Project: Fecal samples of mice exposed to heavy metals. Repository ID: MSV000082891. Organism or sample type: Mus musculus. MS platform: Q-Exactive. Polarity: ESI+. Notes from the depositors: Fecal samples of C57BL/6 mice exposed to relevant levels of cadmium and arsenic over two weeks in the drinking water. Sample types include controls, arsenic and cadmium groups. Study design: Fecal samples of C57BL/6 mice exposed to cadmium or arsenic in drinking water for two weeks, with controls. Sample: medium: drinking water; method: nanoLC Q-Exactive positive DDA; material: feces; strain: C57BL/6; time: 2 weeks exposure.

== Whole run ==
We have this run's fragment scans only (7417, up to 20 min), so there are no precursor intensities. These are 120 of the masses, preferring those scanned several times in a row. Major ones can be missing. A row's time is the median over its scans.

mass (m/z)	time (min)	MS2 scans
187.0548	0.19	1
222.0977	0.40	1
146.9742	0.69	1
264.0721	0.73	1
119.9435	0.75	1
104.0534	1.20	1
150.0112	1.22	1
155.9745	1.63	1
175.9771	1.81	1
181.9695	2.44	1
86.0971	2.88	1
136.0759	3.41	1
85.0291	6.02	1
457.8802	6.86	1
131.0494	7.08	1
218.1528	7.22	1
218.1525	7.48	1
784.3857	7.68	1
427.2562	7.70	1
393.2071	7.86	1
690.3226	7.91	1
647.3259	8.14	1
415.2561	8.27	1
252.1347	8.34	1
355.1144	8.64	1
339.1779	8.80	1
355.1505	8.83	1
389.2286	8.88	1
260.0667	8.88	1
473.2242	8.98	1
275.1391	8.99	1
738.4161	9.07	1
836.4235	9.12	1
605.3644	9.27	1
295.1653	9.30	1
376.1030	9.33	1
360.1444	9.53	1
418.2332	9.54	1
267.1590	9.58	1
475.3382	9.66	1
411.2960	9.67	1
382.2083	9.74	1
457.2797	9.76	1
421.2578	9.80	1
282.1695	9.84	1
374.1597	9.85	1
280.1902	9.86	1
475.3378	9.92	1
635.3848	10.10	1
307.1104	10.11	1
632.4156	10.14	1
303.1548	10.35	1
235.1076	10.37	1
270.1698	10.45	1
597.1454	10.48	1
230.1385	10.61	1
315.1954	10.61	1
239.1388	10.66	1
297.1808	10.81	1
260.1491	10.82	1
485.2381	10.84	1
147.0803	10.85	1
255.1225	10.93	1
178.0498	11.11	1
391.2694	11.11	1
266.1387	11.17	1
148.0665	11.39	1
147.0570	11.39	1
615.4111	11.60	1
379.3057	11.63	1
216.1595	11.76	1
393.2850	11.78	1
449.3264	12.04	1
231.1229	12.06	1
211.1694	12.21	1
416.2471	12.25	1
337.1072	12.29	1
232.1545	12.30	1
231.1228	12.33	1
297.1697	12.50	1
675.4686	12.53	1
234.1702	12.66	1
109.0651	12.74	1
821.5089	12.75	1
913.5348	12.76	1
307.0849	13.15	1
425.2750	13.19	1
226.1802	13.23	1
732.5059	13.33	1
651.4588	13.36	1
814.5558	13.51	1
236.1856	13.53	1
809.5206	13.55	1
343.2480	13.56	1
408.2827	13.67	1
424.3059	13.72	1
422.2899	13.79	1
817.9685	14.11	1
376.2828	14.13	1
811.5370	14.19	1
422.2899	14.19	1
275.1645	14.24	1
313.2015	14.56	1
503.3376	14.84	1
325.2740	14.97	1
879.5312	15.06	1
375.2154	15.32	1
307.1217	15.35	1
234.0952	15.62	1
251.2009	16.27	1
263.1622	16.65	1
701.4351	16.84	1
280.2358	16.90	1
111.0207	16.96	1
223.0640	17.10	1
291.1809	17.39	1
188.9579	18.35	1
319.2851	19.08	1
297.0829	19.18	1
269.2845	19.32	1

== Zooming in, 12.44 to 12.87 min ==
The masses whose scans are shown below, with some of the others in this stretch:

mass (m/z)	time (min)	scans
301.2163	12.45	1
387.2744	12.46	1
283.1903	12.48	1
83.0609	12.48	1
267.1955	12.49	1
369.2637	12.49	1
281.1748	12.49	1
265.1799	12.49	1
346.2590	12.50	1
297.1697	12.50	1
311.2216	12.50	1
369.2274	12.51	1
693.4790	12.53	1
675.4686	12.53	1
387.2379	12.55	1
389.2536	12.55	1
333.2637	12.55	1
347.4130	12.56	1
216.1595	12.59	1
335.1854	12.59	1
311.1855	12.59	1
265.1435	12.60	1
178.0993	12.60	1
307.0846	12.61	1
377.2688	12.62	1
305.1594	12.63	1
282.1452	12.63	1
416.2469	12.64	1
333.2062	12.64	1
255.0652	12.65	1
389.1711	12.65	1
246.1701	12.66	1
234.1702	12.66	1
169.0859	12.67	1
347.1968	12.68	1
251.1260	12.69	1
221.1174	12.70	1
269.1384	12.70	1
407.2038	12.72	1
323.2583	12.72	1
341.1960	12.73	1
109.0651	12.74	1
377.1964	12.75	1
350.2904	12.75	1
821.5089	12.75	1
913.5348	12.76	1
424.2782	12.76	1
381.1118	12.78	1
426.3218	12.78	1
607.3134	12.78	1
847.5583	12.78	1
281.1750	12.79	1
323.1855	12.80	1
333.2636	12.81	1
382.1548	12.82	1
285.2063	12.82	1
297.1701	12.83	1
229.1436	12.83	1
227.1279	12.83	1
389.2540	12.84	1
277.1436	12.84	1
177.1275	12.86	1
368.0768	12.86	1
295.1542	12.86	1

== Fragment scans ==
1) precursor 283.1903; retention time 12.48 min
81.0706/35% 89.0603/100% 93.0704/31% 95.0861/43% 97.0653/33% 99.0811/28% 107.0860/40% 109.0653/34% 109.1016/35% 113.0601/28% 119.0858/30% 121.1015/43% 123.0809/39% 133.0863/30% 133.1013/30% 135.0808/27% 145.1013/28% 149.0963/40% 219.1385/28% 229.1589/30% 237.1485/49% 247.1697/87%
Likely formula C16H26O4 ([M+H]+, ion C16H27O4+). (p = 0.95).
Peaks: 81.0706: C6H9+ | 93.0704: C7H9+ (loss of C9H18O4) | 95.0861: C7H11+ (loss of C9H16O4) | 97.0653: C6H9O+ (loss of C10H18O3) | 99.0811: C6H11O+ (loss of C10H16O3) | 107.0860: C8H11+ (loss of C8H16O4) | 109.0653: C7H9O+ (loss of C9H18O3) | 109.1016: C8H13+ (loss of C8H14O4) | 113.0601: C6H9O2+ (loss of C10H18O2) | 119.0858: C9H11+ (loss of C7H16O4) | 121.1015: C9H13+ (loss of C7H14O4) | 123.0809: C8H11O+ (loss of C8H16O3) | 133.1013: C10H13+ (loss of C6H14O4) | 135.0808: C9H11O+ (loss of C7H16O3) | 145.1013: C11H13+ | 149.0963: C10H13O+ (loss of C6H14O3) | 219.1385: C14H19O2+ | 229.1589: C16H21O+ (loss of 3 H2O) | 237.1485: C14H21O3+ (loss of C2H6O) | 247.1697: C16H23O2+ (loss of 2 H2O)

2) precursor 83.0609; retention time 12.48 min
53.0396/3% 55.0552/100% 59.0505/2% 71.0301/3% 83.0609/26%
Likely formula C4H6N2 ([M+H]+, ion C4H7N2+).

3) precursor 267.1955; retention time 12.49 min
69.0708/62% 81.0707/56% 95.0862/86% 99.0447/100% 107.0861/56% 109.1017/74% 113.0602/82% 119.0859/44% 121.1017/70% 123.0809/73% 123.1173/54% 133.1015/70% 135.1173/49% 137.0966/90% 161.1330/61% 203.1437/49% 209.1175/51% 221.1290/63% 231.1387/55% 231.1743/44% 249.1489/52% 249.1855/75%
Likely formula C16H26O3 ([M+H]+, ion C16H27O3+). (p = 0.92).
Peaks: 69.0708: C5H9+ (loss of C11H18O3) | 81.0707: C6H9+ (loss of C10H18O3) | 95.0862: C7H11+ (loss of C9H16O3) | 99.0447: C5H7O2+ (loss of C11H20O) | 107.0861: C8H11+ (loss of C8H16O3) | 109.1017: C8H13+ (loss of C8H14O3) | 113.0602: C6H9O2+ (loss of C10H18O) | 119.0859: C9H11+ (loss of C7H16O3) | 121.1017: C9H13+ (loss of C7H14O3) | 123.0809: C8H11O+ (loss of C8H16O2) | 123.1173: C9H15+ (loss of C7H12O3) | 133.1015: C10H13+ (loss of C6H14O3) | 135.1173: C10H15+ (loss of C6H12O3) | 137.0966: C9H13O+ (loss of C7H14O2) | 161.1330: C12H17+ (loss of C4H10O3) | 203.1437: C14H19O+ | 209.1175: C12H17O3+ (loss of C4H10) | 231.1743: C16H23O+ (loss of 2 H2O) | 249.1855: C16H25O2+ (loss of H2O)

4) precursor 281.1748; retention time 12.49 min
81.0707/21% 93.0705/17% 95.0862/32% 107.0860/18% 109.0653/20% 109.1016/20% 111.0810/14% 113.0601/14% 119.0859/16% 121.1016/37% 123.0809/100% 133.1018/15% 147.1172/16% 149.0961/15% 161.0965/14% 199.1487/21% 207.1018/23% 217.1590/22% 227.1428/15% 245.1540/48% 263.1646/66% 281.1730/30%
The ion is C16H25O4+. (p = 0.99).
Peaks: 81.0707: C6H9+ | 93.0705: C7H9+ (loss of C9H16O4) | 95.0862: C7H11+ (loss of C9H14O4) | 107.0860: C8H11+ (loss of C8H14O4) | 109.0653: C7H9O+ (loss of C9H16O3) | 109.1016: C8H13+ (loss of C8H12O4) | 111.0810: C7H11O+ (loss of C9H14O3) | 113.0601: C6H9O2+ (loss of C10H16O2) | 119.0859: C9H11+ (loss of C7H14O4) | 121.1016: C9H13+ (loss of C7H12O4) | 123.0809: C8H11O+ (loss of C8H14O3) | 133.1018: C10H13+ (loss of C6H12O4) | 147.1172: C11H15+ (loss of C5H10O4) | 149.0961: C10H13O+ (loss of C6H12O3) | 161.0965: C11H13O+ (loss of C5H12O3) | 199.1487: C15H19+ | 207.1018: C12H15O3+ (loss of C4H10O) | 217.1590: C15H21O+ (loss of CH2O2 + H2O) | 227.1428: C16H19O+ (loss of 3 H2O) | 245.1540: C16H21O2+ (loss of 2 H2O) | 263.1646: C16H23O3+ (loss of H2O) | 281.1730: C16H25O4+ precursor

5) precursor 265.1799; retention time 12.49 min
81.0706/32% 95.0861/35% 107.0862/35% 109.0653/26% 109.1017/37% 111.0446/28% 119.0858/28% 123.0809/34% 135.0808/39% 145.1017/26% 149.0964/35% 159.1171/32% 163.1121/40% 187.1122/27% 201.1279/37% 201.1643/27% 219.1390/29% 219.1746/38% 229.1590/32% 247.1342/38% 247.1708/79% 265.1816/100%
The ion is C16H25O3+. (p = 0.99).
Peaks: 81.0706: C6H9+ (loss of C10H16O3) | 95.0861: C7H11+ (loss of C9H14O3) | 107.0862: C8H11+ (loss of C8H14O3) | 109.0653: C7H9O+ (loss of C9H16O2) | 109.1017: C8H13+ (loss of C8H12O3) | 111.0446: C6H7O2+ (loss of C10H18O) | 119.0858: C9H11+ (loss of C7H14O3) | 123.0809: C8H11O+ (loss of C8H14O2) | 135.0808: C9H11O+ (loss of C7H14O2) | 145.1017: C11H13+ (loss of C5H12O3) | 149.0964: C10H13O+ (loss of C6H12O2) | 159.1171: C12H15+ (loss of C4H10O3) | 163.1121: C11H15O+ (loss of C5H10O2) | 187.1122: C13H15O+ | 201.1279: C14H17O+ | 201.1643: C15H21+ (loss of CH2O2 + H2O) | 219.1390: C14H19O2+ (loss of C2H6O) | 219.1746: C15H23O+ (loss of CH2O2) | 229.1590: C16H21O+ (loss of 2 H2O) | 247.1708: C16H23O2+ (loss of H2O) | 265.1816: C16H25O3+ precursor

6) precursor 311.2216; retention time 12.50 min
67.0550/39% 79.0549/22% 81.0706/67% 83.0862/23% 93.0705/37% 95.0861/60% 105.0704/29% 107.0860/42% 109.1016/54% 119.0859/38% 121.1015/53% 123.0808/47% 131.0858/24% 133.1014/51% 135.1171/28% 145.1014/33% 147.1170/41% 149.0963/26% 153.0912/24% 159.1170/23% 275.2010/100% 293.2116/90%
The ion is C18H31O4+. (p = 1.00). Likely class: Fatty Acyls.
Peaks: 67.0550: C5H7+ | 79.0549: C6H7+ | 81.0706: C6H9+ | 83.0862: C6H11+ | 93.0705: C7H9+ | 95.0861: C7H11+ | 105.0704: C8H9+ | 107.0860: C8H11+ | 109.1016: C8H13+ | 119.0859: C9H11+ (loss of C9H20O4) | 121.1015: C9H13+ (loss of C9H18O4) | 123.0808: C8H11O+ (loss of C10H20O3) | 131.0858: C10H11+ | 133.1014: C10H13+ (loss of C8H18O4) | 135.1171: C10H15+ (loss of C8H16O4) | 145.1014: C11H13+ | 147.1170: C11H15+ (loss of C7H16O4) | 149.0963: C10H13O+ (loss of C8H18O3) | 153.0912: C9H13O2+ (loss of C9H18O2) | 159.1170: C12H15+ | 275.2010: C18H27O2+ (loss of 2 H2O) | 293.2116: C18H29O3+ (loss of H2O)

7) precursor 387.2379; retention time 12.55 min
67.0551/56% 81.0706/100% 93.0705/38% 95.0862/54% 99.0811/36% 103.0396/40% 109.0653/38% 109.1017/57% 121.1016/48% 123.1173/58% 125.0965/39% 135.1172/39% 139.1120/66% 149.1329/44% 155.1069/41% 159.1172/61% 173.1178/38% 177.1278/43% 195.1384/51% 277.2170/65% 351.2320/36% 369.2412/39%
Best ion formula, uncertain: C20H35O7+. (p = 0.63).
Peaks: 67.0551: C5H7+ | 81.0706: C6H9+ | 93.0705: C7H9+ | 95.0862: C7H11+ | 99.0811: C6H11O+ | 103.0396: C4H7O3+ | 109.0653: C7H9O+ | 109.1017: C8H13+ | 121.1016: C9H13+ | 123.1173: C9H15+ | 125.0965: C8H13O+ | 135.1172: C10H15+ | 139.1120: C9H15O+ | 149.1329: C11H17+ | 155.1069: C9H15O2+ | 159.1172: C12H15+ | 173.1178: C9H17O3+ | 177.1278: C12H17O+ | 195.1384: C12H19O2+ (loss of C8H16O5) | 277.2170: C18H29O2+ (loss of C2H6O5)

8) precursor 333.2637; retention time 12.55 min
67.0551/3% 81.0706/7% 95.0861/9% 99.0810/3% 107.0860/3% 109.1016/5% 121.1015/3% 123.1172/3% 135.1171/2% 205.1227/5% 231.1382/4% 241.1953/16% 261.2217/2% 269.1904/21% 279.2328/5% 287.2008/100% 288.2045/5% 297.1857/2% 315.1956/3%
Best ion formula, uncertain: C18H37O5+. This scan alone may not settle the call. Much of the strong signal is not assigned to this ion.

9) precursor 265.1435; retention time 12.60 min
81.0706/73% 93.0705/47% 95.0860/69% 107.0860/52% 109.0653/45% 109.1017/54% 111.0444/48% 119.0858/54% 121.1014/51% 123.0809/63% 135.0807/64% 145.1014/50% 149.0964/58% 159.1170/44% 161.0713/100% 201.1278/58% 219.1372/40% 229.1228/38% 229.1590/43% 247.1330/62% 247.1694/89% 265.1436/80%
Likely formula C15H20O4 ([M+H]+, ion C15H21O4+). (p = 0.85).
Peaks: 81.0706: C6H9+ (loss of C9H12O4) | 93.0705: C7H9+ (loss of C8H12O4) | 95.0860: C7H11+ (loss of C8H10O4) | 107.0860: C8H11+ (loss of C7H10O4) | 109.0653: C7H9O+ (loss of C8H12O3) | 109.1017: C8H13+ (loss of C7H8O4) | 111.0444: C6H7O2+ (loss of C9H14O2) | 119.0858: C9H11+ (loss of C6H10O4) | 121.1014: C9H13+ (loss of C6H8O4) | 123.0809: C8H11O+ (loss of C7H10O3) | 135.0807: C9H11O+ (loss of C6H10O3) | 145.1014: C11H13+ (loss of C4H8O4) | 149.0964: C10H13O+ (loss of C5H8O3) | 159.1170: C12H15+ (loss of C3H6O4) | 201.1278: C14H17O+ (loss of CH2O2 + H2O) | 229.1228: C15H17O2+ (loss of 2 H2O) | 247.1330: C15H19O3+ (loss of H2O) | 265.1436: C15H21O4+ precursor

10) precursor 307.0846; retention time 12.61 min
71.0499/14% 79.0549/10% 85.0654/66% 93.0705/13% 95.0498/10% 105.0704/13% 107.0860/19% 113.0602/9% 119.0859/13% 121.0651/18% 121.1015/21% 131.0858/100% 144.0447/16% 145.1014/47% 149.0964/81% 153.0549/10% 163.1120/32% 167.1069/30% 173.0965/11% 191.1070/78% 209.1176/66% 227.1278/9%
Best ion formula, uncertain: C12H19O7S+. (p = 0.55).
Peaks: 71.0499: C4H7O+ | 79.0549: C6H7+ | 85.0654: C5H9O+ | 93.0705: C7H9+ | 95.0498: C6H7O+ | 105.0704: C8H9+ | 107.0860: C8H11+ (loss of C4H8O7S) | 113.0602: C6H9O2+ (loss of C6H10O5S) | 119.0859: C9H11+ (loss of C3H8O7S) | 121.0651: C8H9O+ (loss of C4H10O6S) | 121.1015: C9H13+ (loss of C3H6O7S) | 131.0858: C10H11+ | 145.1014: C11H13+ | 149.0964: C10H13O+ (loss of C2H6O6S) | 153.0549: C8H9O3+ (loss of C4H10O4S) | 163.1120: C11H15O+ (loss of CH4O6S) | 167.1069: C10H15O2+ (loss of C2H4O5S) | 209.1176: C12H17O3+ (loss of H2O4S) | 227.1278: C12H19O4+ (loss of SO3)
Ranked candidates for C12H18O7S [M+H]+: Sulfo jasmonate, O=C(O)CC1CCC(=O)C1CC=CCCOS(=O)(=O)O: 24% | CC(C=CCC1C(=O)CCC1CC(=O)O)OS(=O)(=O)O: 6% | not listed: 70%

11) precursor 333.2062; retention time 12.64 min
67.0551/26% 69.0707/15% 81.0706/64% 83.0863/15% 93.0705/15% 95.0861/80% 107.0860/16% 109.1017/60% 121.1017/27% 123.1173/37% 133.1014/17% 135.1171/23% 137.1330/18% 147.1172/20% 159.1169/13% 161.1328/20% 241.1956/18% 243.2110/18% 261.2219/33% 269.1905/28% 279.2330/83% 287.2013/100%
Likely formula C20H28O4 ([M+H]+, ion C20H29O4+). (p = 0.80).
Peaks: 67.0551: C5H7+ | 69.0707: C5H9+ | 81.0706: C6H9+ | 83.0863: C6H11+ | 93.0705: C7H9+ | 95.0861: C7H11+ | 107.0860: C8H11+ | 109.1017: C8H13+ | 121.1017: C9H13+ | 123.1173: C9H15+ | 133.1014: C10H13+ | 135.1171: C10H15+ (loss of C10H14O4) | 137.1330: C10H17+ (loss of C10H12O4) | 147.1172: C11H15+ (loss of C9H14O4) | 159.1169: C12H15+ (loss of C8H14O4) | 161.1328: C12H17+ (loss of C8H12O4) | 241.1956: C18H25+ (loss of C2H4O4) | 243.2110: C18H27+ (loss of C2H2O4) | 261.2219: C18H29O+ (loss of C2O3) | 269.1905: C19H25O+ (loss of CH2O2 + H2O) | 287.2013: C19H27O2+ (loss of CH2O2)
Ranked candidates for C20H28O4 [M+H]+: Gibberellin A12, C=C1CC23CC1CCC2C1(C)CCCC(C)(C(=O)O)C1C3C(=O)O: 9% | pinusolidic acid, C=C1CCC2C(C)(C(=O)O)CCCC2(C)C1CCC1=CCOC1=O: 3% | not listed: 88%

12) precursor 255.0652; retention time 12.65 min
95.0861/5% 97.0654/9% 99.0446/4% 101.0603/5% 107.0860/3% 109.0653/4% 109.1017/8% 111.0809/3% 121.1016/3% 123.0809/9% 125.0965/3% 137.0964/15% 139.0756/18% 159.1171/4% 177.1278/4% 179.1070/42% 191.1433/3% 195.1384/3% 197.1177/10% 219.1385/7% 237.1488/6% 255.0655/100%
Best ion formula, uncertain: C15H11O4+. This ion alone may not settle the call.

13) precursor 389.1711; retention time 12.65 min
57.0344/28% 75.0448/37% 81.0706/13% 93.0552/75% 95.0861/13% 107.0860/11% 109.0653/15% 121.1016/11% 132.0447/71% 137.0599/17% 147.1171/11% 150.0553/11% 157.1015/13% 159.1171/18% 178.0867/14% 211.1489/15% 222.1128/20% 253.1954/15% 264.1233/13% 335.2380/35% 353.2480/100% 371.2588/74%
Best ion formula, uncertain: C20H25N2O6+. This scan alone may not settle the call. (p = 0.75).
Peaks: 57.0344: C3H5O+ | 75.0448: C3H7O2+ | 81.0706: C6H9+ | 93.0552: C3H9O3+ | 95.0861: C7H11+ | 107.0860: C8H11+ | 109.0653: C7H9O+ | 121.1016: C9H13+ | 132.0447: C8H6NO+ | 137.0599: C8H9O2+ | 147.1171: C11H15+ | 150.0553: C8H8NO2+ | 157.1015: C12H13+ | 159.1171: C12H15+ | 178.0867: C10H12NO2+ | 211.1489: C16H19+ (loss of C4H6N2O6) | 222.1128: C12H16NO3+ (loss of C8H9NO3) | 253.1954: C19H25+ (loss of CN2O6) | 264.1233: C14H18NO4+ (loss of C6H7NO2)

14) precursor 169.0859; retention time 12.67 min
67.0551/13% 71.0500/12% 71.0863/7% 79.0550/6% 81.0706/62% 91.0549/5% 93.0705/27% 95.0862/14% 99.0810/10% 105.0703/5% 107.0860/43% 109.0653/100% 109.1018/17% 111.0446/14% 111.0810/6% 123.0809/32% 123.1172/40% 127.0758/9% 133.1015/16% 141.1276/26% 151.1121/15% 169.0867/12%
Likely formula C9H12O3 ([M+H]+, ion C9H13O3+). (p = 0.78).
Peaks: 67.0551: C5H7+ (loss of C4H6O3) | 71.0500: C4H7O+ (loss of C5H6O2) | 71.0863: C5H11+ (loss of C4H2O3) | 79.0550: C6H7+ (loss of C3H6O3) | 81.0706: C6H9+ (loss of C3H4O3) | 91.0549: C7H7+ (loss of C2H6O3) | 93.0705: C7H9+ (loss of C2H4O3) | 95.0862: C7H11+ (loss of C2H2O3) | 99.0810: C6H11O+ (loss of C3H2O2) | 105.0703: C8H9+ (loss of CH2O2 + H2O) | 107.0860: C8H11+ (loss of CH2O3) | 109.0653: C7H9O+ (loss of C2H4O2) | 111.0446: C6H7O2+ (loss of C3H6O) | 111.0810: C7H11O+ (loss of C2H2O2) | 123.0809: C8H11O+ (loss of CH2O2) | 127.0758: C7H11O2+ (loss of C2H2O) | 169.0867: C9H13O3+ precursor

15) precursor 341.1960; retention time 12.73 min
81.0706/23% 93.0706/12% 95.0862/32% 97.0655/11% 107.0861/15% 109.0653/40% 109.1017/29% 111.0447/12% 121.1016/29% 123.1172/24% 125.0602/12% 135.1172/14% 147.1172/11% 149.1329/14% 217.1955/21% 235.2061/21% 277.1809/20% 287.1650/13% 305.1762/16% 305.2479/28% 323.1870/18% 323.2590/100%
Best ion formula, uncertain: C18H29O6+. (p = 0.78).
Peaks: 81.0706: C6H9+ | 93.0706: C7H9+ | 95.0862: C7H11+ | 97.0655: C6H9O+ | 107.0861: C8H11+ | 109.0653: C7H9O+ | 109.1017: C8H13+ | 111.0447: C6H7O2+ | 121.1016: C9H13+ | 123.1172: C9H15+ | 125.0602: C7H9O2+ | 135.1172: C10H15+ | 147.1172: C11H15+ (loss of C7H14O6) | 149.1329: C11H17+ (loss of C7H12O6) | 217.1955: C16H25+ (loss of C2H4O6) | 235.2061: C16H27O+ (loss of C2H2O5) | 277.1809: C17H25O3+ (loss of CH2O2 + H2O) | 287.1650: C18H23O3+ (loss of 3 H2O) | 305.1762: C18H25O4+ (loss of 2 H2O) | 323.1870: C18H27O5+ (loss of H2O)

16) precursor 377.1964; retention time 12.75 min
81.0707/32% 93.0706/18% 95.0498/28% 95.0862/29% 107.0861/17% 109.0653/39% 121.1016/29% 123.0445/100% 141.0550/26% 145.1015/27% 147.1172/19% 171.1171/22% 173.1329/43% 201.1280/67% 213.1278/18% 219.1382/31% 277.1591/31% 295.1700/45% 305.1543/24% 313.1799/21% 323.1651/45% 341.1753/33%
[M+H]+ of C21H28O6; a weak lead is CC1CC2=C(CC3C(C)(CCC4(O)C(C)(C)C5OC5C(=O)C34C)O2)C(=O)O1 or something close to it. (p = 0.51).
Peaks: 81.0707: C6H9+ | 93.0706: C7H9+ | 95.0498: C6H7O+ | 95.0862: C7H11+ | 107.0861: C8H11+ | 109.0653: C7H9O+ | 121.1016: C9H13+ | 123.0445: C7H7O2+ | 141.0550: C7H9O3+ | 145.1015: C11H13+ | 147.1172: C11H15+ | 171.1171: C13H15+ | 173.1329: C13H17+ | 201.1280: C14H17O+ (loss of C7H12O5) | 213.1278: C15H17O+ (loss of C6H12O5) | 219.1382: C14H19O2+ (loss of C7H10O4) | 277.1591: C20H21O+ | 295.1700: C20H23O2+ | 305.1543: C21H21O2+ | 313.1799: C20H25O3+ (loss of CH2O2 + H2O) | 323.1651: C21H23O3+ (loss of 3 H2O) | 341.1753: C21H25O4+ (loss of 2 H2O)
Ranked candidates for C21H28O6 [M+H]+: CC1CC2=C(CC3C(C)(CCC4(O)C(C)(C)C5OC5C(=O)C34C)O2)C(=O)O1: 22% | not listed: 78%

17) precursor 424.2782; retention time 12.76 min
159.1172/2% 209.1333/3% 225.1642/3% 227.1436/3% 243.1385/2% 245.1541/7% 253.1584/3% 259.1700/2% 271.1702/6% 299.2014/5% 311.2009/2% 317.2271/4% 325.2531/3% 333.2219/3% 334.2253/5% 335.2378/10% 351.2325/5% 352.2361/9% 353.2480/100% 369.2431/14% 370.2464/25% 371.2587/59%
Likely formula C22H37N3O5 ([M+H]+, ion C22H38N3O5+). (p = 0.88). Likely class: Polypeptides. This scan alone may not settle the call.
Peaks: 245.1541: C16H21O2+ (loss of C6H17N3O3) | 299.2014: C20H27O2+ | 335.2378: C22H29N3+• | 353.2480: C22H31N3O+• | 369.2431: C22H31N3O2+• | 370.2464: C19H34N2O5+• | 371.2587: C22H33N3O2+•

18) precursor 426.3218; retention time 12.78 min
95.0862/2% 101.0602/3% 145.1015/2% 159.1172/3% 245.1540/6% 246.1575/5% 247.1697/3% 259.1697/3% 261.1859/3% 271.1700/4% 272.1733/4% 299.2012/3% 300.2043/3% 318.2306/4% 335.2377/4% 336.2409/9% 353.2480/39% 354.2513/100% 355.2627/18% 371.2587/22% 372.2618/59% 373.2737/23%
Best ion formula, uncertain: C24H44NO5+. Much of the strong signal is not assigned to this ion.

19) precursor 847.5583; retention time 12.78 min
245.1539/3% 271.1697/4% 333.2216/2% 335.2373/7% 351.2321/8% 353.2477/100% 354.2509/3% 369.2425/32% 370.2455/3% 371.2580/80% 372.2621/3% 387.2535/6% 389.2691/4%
Likely formula C22H37N3O5 ([2M+H]+, ion C44H75N6O10+). This ion alone may not settle the call. (p = 0.79).
Peaks: 271.1697: C18H23O2+

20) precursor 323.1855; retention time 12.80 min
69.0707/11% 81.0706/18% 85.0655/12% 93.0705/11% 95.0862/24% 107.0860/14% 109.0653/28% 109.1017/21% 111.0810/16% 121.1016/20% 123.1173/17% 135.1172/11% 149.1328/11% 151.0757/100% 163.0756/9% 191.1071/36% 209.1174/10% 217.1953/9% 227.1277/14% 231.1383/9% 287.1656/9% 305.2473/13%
Likely formula C18H26O5 ([M+H]+, ion C18H27O5+). (p = 0.85).
Peaks: 69.0707: C5H9+ | 81.0706: C6H9+ | 85.0655: C5H9O+ | 93.0705: C7H9+ | 95.0862: C7H11+ | 107.0860: C8H11+ | 109.0653: C7H9O+ | 109.1017: C8H13+ | 111.0810: C7H11O+ | 121.1016: C9H13+ | 123.1173: C9H15+ | 135.1172: C10H15+ (loss of C8H12O5) | 149.1328: C11H17+ (loss of C7H10O5) | 151.0757: C9H11O2+ (loss of C9H16O3) | 163.0756: C10H11O2+ (loss of C8H16O3) | 191.1071: C12H15O2+ (loss of C6H12O3) | 209.1174: C12H17O3+ (loss of C6H10O2) | 217.1953: C16H25+ (loss of C2H2O5) | 227.1277: C12H19O4+ (loss of C6H8O) | 231.1383: C15H19O2+ (loss of C3H8O3) | 287.1656: C18H23O3+ (loss of 2 H2O)

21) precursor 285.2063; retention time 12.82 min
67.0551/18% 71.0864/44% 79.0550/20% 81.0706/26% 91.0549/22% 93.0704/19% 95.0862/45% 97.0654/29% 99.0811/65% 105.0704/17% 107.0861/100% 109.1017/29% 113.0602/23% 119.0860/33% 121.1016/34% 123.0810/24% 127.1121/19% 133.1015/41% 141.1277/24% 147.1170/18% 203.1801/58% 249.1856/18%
Likely formula C16H28O4 ([M+H]+, ion C16H29O4+). (p = 0.79).
Peaks: 67.0551: C5H7+ | 71.0864: C5H11+ | 79.0550: C6H7+ | 81.0706: C6H9+ | 91.0549: C7H7+ | 93.0704: C7H9+ (loss of C9H20O4) | 95.0862: C7H11+ (loss of C9H18O4) | 97.0654: C6H9O+ (loss of C10H20O3) | 99.0811: C6H11O+ (loss of C10H18O3) | 105.0704: C8H9+ | 107.0861: C8H11+ (loss of C8H18O4) | 109.1017: C8H13+ (loss of C8H16O4) | 113.0602: C6H9O2+ (loss of C10H20O2) | 119.0860: C9H11+ | 121.1016: C9H13+ (loss of C7H16O4) | 123.0810: C8H11O+ (loss of C8H18O3) | 127.1121: C8H15O+ (loss of C8H14O3) | 133.1015: C10H13+ | 141.1277: C9H17O+ (loss of C7H12O3) | 147.1170: C11H15+ | 203.1801: C15H23+ | 249.1856: C16H25O2+ (loss of 2 H2O)

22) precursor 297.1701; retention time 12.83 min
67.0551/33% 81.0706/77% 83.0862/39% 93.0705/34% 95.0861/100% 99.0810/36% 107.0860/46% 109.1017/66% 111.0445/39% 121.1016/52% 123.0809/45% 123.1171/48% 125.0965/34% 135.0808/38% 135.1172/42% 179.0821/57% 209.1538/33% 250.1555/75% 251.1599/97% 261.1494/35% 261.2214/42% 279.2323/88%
Losses from the precursor: 2 H2O to 261.1494, C6H10O5 to 135.1172. By mass alone: 135.1172 C10H15+, 123.1171 C9H15+, 121.1016 C9H13+, 109.1017 C8H13+, 107.0860 C8H11+, 95.0861 C7H11+, 93.0705 C7H9+, 83.0862 C6H11+, 81.0706 C6H9+, 67.0551 C5H7+. Formula: undetermined. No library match.

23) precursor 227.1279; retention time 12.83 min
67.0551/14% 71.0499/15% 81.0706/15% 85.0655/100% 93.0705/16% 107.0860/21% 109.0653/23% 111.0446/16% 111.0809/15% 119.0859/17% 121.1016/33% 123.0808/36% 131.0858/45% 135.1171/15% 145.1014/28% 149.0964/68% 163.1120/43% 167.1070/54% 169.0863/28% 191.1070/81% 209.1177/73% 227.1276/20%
[M+H]+ of C12H18O4; probably 12-hydroxyjasmonic acid, O=C(O)CC1CCC(=O)C1CC=CCCO or a near isomer. (p = 0.80). Likely class: Fatty Acyls.
Peaks: 67.0551: C5H7+ (loss of C7H12O4) | 71.0499: C4H7O+ (loss of C8H12O3) | 81.0706: C6H9+ (loss of C6H10O4) | 85.0655: C5H9O+ (loss of C7H10O3) | 93.0705: C7H9+ (loss of C5H10O4) | 107.0860: C8H11+ (loss of C4H8O4) | 109.0653: C7H9O+ (loss of C5H10O3) | 111.0446: C6H7O2+ (loss of C6H12O2) | 111.0809: C7H11O+ (loss of C5H8O3) | 119.0859: C9H11+ (loss of C3H8O4) | 121.1016: C9H13+ (loss of C3H6O4) | 123.0808: C8H11O+ (loss of C4H8O3) | 131.0858: C10H11+ | 135.1171: C10H15+ (loss of C2H4O4) | 145.1014: C11H13+ | 149.0964: C10H13O+ (loss of C2H6O3) | 163.1120: C11H15O+ (loss of CH2O2 + H2O) | 167.1070: C10H15O2+ (loss of C2H4O2) | 169.0863: C9H13O3+ (loss of C3H6O) | 191.1070: C12H15O2+ (loss of 2 H2O) | 209.1177: C12H17O3+ (loss of H2O) | 227.1276: C12H19O4+ precursor
Ranked candidates for C12H18O4 [M+H]+: 12-hydroxyjasmonic acid, O=C(O)CC1CCC(=O)C1CC=CCCO: 42% | 5-[2-(5-acetyloxolan-2-yl)ethyl]oxolan-2-one, CC(=O)C1CCC(CCC2CCC(=O)O2)O1: 3% | not listed: 55%

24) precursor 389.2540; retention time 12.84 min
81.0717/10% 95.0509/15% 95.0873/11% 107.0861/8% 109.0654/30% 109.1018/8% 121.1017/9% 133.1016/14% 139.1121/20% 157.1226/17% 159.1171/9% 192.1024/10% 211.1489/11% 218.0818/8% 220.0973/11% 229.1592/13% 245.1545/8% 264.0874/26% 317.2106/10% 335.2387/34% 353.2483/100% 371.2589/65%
By mass alone: 159.1171 C12H15+, 133.1016 C10H13+, 121.1017 C9H13+, 109.1018 C8H13+, 107.0861 C8H11+. Formula: undetermined. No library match.

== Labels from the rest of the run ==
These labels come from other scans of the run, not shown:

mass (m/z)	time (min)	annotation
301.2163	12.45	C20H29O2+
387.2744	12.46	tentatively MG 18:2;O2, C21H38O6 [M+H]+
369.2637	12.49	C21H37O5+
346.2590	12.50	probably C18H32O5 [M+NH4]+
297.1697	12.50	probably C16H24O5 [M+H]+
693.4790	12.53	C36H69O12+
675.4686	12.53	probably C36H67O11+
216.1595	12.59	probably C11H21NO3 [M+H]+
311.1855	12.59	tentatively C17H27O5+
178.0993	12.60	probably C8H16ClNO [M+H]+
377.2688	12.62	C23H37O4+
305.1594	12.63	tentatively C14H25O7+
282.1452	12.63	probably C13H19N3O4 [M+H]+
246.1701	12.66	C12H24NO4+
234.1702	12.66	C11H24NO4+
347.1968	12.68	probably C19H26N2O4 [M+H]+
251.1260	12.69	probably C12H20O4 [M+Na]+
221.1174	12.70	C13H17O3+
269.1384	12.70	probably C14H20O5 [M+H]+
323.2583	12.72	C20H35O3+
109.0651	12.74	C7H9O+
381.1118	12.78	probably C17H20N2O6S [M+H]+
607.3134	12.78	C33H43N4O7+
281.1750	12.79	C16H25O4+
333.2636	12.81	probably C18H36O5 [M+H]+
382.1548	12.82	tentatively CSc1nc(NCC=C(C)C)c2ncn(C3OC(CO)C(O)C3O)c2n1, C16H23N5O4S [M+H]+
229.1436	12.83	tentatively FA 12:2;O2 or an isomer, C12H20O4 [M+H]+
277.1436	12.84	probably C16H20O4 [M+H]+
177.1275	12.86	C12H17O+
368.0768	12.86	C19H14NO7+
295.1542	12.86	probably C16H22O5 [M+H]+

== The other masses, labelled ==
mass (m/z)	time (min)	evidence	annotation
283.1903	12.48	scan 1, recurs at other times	probably C16H26O4 [M+H]+ (perhaps background, or a peak's tail)
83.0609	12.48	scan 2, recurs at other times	probably C4H6N2 [M+H]+ (perhaps background, or a peak's tail)
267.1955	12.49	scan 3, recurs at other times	probably C16H26O3 [M+H]+ (perhaps background, or a peak's tail)
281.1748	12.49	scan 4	C16H25O4+
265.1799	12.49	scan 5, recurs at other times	C16H25O3+ (perhaps background, or a peak's tail)
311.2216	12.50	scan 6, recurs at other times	C18H31O4+ (perhaps background, or a peak's tail)
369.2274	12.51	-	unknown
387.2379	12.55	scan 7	tentatively C20H35O7+
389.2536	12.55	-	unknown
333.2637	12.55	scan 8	tentatively C18H37O5+ (the spectrum may be mixed)
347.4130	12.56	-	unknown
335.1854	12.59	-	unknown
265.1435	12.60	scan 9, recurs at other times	probably C15H20O4 [M+H]+ (perhaps background, or a peak's tail)
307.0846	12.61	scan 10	tentatively C12H19O7S+
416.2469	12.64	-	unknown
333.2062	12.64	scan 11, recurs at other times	probably C20H28O4 [M+H]+ (perhaps background, or a peak's tail)
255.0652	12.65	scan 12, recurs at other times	tentatively C15H11O4+ (perhaps background, or a peak's tail)
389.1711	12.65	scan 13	tentatively C20H25N2O6+
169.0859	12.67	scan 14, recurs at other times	probably C9H12O3 [M+H]+ (perhaps background, or a peak's tail)
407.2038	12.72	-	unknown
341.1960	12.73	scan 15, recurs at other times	tentatively C18H29O6+ (perhaps background, or a peak's tail)
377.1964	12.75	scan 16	tentatively CC1CC2=C(CC3C(C)(CCC4(O)C(C)(C)C5OC5C(=O)C34C)O2)C(=O)O1 or an isomer, C21H28O6 [M+H]+
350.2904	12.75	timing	probably [M+NH4]+ of the molecule that gives 333.2636 (C18H36O5)
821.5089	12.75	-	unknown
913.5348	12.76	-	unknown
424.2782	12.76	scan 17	probably C22H37N3O5 [M+H]+
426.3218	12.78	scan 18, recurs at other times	tentatively C24H44NO5+ (the spectrum may be mixed) (perhaps background, or a peak's tail)
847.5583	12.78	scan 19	probably C22H37N3O5 [2M+H]+
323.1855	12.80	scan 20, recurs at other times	probably C18H26O5 [M+H]+ (perhaps background, or a peak's tail)
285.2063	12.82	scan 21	probably C16H28O4 [M+H]+
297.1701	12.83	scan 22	unknown
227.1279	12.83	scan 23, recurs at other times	likely 12-hydroxyjasmonic acid or an isomer, C12H18O4 [M+H]+ (perhaps background, or a peak's tail)
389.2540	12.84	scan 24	unknown

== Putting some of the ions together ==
- At 12.81 min, 2 masses probably come from one molecule, C18H36O5: 333.2636 [M+H]+ and 350.2904 [M+NH4]+.